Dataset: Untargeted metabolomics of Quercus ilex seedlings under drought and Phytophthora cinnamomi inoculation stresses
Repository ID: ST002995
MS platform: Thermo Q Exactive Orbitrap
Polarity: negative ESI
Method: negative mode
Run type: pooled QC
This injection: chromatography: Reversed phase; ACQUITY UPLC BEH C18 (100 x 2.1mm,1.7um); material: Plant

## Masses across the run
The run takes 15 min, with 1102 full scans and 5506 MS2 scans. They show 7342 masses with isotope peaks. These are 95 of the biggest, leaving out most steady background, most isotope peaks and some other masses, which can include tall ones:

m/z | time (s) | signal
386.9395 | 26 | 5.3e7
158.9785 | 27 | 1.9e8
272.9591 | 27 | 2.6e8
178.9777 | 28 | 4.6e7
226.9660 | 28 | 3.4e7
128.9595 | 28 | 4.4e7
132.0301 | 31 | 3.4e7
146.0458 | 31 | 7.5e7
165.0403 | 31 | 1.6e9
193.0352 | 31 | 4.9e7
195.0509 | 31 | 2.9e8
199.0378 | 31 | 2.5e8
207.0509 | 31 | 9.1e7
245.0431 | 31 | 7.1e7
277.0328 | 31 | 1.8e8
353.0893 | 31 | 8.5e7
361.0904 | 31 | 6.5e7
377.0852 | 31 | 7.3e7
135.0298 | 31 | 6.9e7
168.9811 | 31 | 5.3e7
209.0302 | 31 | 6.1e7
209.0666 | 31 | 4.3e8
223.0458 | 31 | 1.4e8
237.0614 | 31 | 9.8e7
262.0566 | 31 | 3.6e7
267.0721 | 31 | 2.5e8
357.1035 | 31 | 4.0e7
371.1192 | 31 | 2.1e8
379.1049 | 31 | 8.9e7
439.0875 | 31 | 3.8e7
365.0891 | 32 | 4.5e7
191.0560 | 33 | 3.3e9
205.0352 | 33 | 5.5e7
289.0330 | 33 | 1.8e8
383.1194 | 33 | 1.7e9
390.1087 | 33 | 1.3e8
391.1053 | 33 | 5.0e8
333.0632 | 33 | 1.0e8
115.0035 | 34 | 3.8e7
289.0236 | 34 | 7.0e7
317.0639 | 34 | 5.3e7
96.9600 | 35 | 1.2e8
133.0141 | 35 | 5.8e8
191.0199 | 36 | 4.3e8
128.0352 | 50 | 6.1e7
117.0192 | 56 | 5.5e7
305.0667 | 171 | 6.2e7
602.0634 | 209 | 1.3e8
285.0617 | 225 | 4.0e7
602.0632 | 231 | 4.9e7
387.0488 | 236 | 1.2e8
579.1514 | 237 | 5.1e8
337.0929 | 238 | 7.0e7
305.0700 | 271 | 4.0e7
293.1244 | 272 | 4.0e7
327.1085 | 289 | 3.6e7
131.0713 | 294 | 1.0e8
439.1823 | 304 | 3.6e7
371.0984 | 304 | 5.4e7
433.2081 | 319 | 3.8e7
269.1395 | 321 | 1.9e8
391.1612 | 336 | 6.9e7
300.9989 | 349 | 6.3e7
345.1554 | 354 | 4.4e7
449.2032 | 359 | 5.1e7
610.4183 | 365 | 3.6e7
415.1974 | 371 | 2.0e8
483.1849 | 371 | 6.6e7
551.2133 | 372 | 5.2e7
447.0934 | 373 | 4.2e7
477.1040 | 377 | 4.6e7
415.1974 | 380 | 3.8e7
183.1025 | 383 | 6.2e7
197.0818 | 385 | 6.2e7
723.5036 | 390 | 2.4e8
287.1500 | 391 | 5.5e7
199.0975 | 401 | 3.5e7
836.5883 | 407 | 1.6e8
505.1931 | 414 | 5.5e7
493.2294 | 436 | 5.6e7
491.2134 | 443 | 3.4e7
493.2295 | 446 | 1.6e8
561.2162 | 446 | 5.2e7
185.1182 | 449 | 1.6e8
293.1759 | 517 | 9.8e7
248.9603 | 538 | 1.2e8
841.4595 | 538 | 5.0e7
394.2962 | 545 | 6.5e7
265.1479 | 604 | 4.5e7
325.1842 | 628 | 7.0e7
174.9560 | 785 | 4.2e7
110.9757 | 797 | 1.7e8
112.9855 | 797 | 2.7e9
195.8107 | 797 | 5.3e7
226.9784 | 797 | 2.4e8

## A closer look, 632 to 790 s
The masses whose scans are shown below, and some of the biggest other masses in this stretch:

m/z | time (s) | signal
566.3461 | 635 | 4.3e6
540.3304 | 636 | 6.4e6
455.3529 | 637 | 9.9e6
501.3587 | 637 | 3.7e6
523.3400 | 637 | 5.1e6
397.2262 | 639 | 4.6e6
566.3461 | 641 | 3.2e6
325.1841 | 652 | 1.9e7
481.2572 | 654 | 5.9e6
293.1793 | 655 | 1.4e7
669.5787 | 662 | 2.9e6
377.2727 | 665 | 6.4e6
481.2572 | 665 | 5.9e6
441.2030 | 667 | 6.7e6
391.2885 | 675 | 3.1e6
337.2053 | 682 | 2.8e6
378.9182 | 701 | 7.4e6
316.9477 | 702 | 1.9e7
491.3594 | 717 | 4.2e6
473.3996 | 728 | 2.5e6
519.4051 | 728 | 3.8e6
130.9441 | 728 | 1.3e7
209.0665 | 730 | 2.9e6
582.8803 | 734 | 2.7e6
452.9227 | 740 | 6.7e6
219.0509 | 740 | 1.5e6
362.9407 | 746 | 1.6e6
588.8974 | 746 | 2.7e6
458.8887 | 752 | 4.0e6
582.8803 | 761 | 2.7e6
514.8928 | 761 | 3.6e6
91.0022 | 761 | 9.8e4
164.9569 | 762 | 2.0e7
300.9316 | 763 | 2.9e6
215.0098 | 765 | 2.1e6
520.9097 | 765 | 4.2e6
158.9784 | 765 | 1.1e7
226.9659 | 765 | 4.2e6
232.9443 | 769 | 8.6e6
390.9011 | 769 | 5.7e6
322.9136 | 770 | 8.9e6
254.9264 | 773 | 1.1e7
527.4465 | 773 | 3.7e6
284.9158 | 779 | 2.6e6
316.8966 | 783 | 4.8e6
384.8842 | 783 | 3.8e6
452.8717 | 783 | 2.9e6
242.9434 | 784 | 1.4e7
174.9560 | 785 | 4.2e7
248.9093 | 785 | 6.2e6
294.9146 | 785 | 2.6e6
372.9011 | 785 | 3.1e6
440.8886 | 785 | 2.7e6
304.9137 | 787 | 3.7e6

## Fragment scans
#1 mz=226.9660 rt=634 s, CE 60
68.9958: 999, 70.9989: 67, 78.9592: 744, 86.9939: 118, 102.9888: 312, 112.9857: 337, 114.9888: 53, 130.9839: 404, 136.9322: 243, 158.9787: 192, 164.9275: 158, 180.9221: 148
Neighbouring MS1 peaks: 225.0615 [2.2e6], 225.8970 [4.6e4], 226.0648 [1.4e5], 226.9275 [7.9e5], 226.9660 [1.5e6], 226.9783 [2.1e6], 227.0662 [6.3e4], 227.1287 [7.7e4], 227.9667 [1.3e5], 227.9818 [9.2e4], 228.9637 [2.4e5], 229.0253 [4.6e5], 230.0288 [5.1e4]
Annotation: Likely inorganic or metal-containing ion. The spectrum may be mixed.

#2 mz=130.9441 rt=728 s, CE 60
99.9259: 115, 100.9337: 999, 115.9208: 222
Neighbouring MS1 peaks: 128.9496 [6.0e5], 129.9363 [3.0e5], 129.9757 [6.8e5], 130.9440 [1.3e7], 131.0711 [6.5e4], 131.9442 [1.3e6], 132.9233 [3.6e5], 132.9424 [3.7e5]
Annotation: Likely inorganic or metal-containing ion.

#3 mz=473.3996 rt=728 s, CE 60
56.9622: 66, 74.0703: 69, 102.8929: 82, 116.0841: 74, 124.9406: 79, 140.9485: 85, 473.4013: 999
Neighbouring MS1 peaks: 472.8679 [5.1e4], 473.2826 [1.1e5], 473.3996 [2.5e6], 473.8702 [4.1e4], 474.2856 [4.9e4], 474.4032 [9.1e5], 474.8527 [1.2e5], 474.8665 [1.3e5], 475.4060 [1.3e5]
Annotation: Composition C31H53O3-; not identified further. A better scan would help confirm this.

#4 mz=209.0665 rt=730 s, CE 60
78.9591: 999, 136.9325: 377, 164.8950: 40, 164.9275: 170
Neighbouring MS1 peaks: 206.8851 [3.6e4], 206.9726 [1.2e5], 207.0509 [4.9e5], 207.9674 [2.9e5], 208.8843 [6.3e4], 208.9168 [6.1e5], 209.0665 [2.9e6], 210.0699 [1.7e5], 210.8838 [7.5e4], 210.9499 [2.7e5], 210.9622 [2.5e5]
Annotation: Ion formula probably C7H13O7-. Much of the strong signal is not assigned to this ion.

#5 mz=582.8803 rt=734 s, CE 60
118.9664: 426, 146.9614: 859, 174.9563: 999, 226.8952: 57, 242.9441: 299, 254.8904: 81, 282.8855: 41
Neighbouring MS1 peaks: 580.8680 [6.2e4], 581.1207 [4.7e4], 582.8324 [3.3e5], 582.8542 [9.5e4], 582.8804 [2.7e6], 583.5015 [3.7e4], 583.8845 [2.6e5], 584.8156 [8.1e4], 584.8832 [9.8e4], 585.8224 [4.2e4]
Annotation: Likely inorganic or metal-containing ion.

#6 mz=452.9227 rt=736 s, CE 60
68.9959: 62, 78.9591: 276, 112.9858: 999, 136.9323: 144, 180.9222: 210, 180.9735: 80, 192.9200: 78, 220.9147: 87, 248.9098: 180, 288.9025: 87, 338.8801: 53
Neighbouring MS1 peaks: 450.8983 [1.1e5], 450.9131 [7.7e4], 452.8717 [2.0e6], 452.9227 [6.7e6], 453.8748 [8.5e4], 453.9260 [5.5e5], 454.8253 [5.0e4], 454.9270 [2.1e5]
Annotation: Likely inorganic or metal-containing ion.

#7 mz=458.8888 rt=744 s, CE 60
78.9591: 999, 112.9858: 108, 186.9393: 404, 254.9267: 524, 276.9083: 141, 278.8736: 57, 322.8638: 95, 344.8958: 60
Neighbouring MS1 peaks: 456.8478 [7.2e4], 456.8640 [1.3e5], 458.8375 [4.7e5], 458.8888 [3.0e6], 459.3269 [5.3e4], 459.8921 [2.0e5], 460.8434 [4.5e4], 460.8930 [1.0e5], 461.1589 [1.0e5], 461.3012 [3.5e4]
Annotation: Likely inorganic or metal-containing ion.

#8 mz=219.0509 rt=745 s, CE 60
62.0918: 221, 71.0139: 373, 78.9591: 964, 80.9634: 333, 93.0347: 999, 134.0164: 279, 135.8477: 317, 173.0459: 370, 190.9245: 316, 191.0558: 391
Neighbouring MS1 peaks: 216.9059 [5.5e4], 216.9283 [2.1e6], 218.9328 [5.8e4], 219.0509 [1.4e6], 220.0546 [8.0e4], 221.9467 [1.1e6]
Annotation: Composition C8H11O7-; not identified further. A better scan would help confirm this. Much of the strong signal is not assigned to this ion.

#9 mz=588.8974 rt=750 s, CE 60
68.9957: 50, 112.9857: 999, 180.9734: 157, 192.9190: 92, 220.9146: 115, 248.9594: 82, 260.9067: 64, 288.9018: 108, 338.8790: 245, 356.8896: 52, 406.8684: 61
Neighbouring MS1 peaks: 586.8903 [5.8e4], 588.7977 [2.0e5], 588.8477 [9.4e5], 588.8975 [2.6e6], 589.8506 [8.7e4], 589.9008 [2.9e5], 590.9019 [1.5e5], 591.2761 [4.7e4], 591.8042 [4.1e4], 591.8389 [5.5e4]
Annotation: Likely inorganic or metal-containing ion.

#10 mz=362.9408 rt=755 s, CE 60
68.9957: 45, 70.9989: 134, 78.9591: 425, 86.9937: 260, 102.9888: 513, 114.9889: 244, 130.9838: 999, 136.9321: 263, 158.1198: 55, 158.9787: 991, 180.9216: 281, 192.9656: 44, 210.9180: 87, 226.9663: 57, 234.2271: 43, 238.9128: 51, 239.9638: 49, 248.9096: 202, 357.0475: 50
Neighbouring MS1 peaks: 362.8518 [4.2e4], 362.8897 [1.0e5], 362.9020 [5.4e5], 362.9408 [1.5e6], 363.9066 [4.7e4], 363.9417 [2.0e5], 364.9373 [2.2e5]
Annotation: Likely inorganic or metal-containing ion.

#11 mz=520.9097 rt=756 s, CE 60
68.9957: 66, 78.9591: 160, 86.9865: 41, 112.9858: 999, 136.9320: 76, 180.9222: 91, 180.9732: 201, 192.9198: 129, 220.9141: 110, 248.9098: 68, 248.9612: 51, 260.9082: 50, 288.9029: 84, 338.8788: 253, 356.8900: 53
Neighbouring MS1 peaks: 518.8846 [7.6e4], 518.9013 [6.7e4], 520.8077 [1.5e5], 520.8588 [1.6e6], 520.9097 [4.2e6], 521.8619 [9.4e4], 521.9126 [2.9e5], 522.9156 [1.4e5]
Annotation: Likely inorganic or metal-containing ion.

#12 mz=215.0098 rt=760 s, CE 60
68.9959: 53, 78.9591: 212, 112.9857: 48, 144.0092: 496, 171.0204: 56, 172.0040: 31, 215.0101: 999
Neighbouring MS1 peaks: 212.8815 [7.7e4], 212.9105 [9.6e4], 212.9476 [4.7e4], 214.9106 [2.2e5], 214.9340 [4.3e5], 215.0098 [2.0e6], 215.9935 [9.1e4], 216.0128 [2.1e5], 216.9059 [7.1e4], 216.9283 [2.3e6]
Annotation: Ion formula probably C10H3N2O4-. This spectrum alone may not be enough to confirm it.
Chance of each structure for C10H4N2O4 [M-H]-: 0.31 pyrrolo[3,4-f]isoindole-1,3,5,7-tetrone, O=c1[nH]c(=O)c2cc3c(=O)[nH]c(=O)c3cc12; 0.06 pyrrolo[3,4-e]isoindole-1,3,6,8-tetrone, O=c1[nH]c(=O)c2c1ccc1c(=O)[nH]c(=O)c12; 0.04 [1,3]oxazino[4,5-g][3,1]benzoxazine-4,9-dione, O=c1ocnc2cc3c(=O)ocnc3cc12; 0.04 3,5-diiminofuro[3,4-f][2]benzofuran-1,7-dione, N=c1oc(=O)c2cc3c(=O)oc(=N)c3cc12; 0.55 other

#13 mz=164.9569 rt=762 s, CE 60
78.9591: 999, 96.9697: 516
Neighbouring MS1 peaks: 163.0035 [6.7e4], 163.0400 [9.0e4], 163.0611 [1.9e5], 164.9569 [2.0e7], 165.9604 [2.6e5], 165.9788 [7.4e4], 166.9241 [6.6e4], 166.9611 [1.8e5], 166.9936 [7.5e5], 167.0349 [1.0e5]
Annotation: [M+Na-2H]- of CH5O6P; best candidate, uncertain: dihydroxymethyl dihydrogen phosphate, O=P(O)(O)OC(O)O. This ion alone may not settle the call.

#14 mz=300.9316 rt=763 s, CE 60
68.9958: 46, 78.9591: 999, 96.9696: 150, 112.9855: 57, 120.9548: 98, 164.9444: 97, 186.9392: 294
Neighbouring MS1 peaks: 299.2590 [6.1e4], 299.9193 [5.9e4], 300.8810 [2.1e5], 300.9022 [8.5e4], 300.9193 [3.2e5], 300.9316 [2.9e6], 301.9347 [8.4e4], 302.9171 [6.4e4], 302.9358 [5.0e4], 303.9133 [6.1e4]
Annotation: Likely inorganic or metal-containing ion.

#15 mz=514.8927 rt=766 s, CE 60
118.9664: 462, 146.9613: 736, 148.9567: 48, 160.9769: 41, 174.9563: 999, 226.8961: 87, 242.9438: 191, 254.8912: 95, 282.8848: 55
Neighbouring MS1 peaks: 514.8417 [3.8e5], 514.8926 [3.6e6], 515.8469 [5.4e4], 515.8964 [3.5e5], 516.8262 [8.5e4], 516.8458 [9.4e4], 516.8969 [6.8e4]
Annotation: Likely inorganic or metal-containing ion.

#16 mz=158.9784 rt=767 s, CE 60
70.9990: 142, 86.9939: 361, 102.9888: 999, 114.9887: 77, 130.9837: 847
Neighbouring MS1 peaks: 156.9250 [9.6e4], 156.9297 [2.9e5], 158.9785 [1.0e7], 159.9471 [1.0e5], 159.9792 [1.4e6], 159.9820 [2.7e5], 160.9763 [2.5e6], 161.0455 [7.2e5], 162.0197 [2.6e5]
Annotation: Probably not a sample metabolite as such: magnesium adduct ion, MgC3H3O6-.

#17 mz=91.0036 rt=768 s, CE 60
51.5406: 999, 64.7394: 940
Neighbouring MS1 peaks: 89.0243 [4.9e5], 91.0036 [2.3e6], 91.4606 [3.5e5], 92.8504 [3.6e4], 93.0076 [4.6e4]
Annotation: Ion formula probably C2H3O4-. A better scan would help confirm this.

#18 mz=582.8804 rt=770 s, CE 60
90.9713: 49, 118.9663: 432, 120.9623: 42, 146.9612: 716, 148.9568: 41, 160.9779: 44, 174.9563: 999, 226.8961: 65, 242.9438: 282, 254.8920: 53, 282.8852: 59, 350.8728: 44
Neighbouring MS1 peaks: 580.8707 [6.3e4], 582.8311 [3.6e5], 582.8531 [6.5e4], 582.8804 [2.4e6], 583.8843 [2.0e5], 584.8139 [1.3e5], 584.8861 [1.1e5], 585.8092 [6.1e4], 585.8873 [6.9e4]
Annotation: Likely inorganic or metal-containing ion.

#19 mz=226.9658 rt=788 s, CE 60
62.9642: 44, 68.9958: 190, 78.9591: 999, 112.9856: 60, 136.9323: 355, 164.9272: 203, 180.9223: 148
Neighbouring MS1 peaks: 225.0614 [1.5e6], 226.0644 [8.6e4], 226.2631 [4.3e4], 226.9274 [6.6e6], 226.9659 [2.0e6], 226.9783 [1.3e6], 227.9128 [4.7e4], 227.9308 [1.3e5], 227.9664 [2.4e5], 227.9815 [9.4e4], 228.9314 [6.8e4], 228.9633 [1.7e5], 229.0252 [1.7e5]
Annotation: Likely inorganic or metal-containing ion. The spectrum may be mixed.

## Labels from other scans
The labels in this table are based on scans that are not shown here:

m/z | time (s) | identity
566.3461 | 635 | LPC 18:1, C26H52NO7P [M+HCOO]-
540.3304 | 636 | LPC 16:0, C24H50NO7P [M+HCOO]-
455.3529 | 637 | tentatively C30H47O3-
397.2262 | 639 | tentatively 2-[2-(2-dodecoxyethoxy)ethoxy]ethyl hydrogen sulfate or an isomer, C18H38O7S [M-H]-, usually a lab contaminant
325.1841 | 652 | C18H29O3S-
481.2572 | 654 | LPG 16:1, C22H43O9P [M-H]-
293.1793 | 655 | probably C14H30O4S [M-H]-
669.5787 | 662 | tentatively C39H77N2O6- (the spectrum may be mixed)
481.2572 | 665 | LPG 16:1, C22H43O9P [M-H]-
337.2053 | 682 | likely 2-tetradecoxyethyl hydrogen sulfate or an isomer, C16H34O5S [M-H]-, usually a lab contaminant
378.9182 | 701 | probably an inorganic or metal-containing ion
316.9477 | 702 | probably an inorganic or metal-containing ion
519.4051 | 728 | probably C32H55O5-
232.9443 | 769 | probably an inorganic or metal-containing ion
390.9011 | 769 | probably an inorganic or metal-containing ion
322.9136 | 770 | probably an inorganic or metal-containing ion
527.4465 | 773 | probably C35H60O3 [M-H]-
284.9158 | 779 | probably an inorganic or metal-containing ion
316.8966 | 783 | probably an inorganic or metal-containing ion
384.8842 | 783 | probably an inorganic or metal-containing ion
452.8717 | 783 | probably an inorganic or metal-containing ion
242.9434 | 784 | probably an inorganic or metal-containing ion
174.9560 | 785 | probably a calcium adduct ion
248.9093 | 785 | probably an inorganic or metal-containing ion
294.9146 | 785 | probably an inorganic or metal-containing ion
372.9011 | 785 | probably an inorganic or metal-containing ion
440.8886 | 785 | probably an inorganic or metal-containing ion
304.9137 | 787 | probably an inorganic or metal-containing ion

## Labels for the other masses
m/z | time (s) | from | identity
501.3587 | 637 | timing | probably [M+HCOO]- of the molecule that gives 455.3529 (tentatively C30H48O3)
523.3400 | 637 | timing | probably [M-H+HCOONa]- of the molecule that gives 455.3529 (tentatively C30H48O3)
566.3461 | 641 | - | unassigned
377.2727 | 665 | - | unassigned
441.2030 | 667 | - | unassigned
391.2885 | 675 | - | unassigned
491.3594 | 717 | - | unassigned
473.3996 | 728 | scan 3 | probably C31H53O3-
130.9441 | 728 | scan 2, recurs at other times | probably an inorganic or metal-containing ion (perhaps background, or a peak's tail)
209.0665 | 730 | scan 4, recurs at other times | tentatively C7H13O7- (the spectrum may be mixed) (perhaps background, or a peak's tail)
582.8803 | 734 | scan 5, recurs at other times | probably an inorganic or metal-containing ion (perhaps background, or a peak's tail)
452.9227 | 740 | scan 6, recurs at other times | probably an inorganic or metal-containing ion (perhaps background, or a peak's tail)
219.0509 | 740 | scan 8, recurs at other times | probably C8H11O7- (the spectrum may be mixed) (perhaps background, or a peak's tail)
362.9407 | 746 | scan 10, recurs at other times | probably an inorganic or metal-containing ion (perhaps background, or a peak's tail)
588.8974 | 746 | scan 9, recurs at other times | probably an inorganic or metal-containing ion (perhaps background, or a peak's tail)
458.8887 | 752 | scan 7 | probably an inorganic or metal-containing ion
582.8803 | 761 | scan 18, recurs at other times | probably an inorganic or metal-containing ion (perhaps background, or a peak's tail)
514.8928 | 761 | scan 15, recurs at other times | probably an inorganic or metal-containing ion (perhaps background, or a peak's tail)
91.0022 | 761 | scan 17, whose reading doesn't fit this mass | unassigned
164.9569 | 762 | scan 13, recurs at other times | tentatively dihydroxymethyl dihydrogen phosphate, CH5O6P [M+Na-2H]- (perhaps background, or a peak's tail)
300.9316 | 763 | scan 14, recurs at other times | probably an inorganic or metal-containing ion (perhaps background, or a peak's tail)
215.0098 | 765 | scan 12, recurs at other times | tentatively C10H3N2O4- (perhaps background, or a peak's tail)
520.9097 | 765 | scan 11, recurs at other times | probably an inorganic or metal-containing ion (perhaps background, or a peak's tail)
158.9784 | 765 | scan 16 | probably a magnesium adduct ion
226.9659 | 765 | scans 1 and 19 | probably an inorganic or metal-containing ion
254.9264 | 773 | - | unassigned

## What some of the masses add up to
- At 637 s, 3 masses probably come from one molecule, C30H48O3: 455.3529 [M-H]-, 501.3587 [M+HCOO]- and 523.3400 [M-H+HCOONa]-.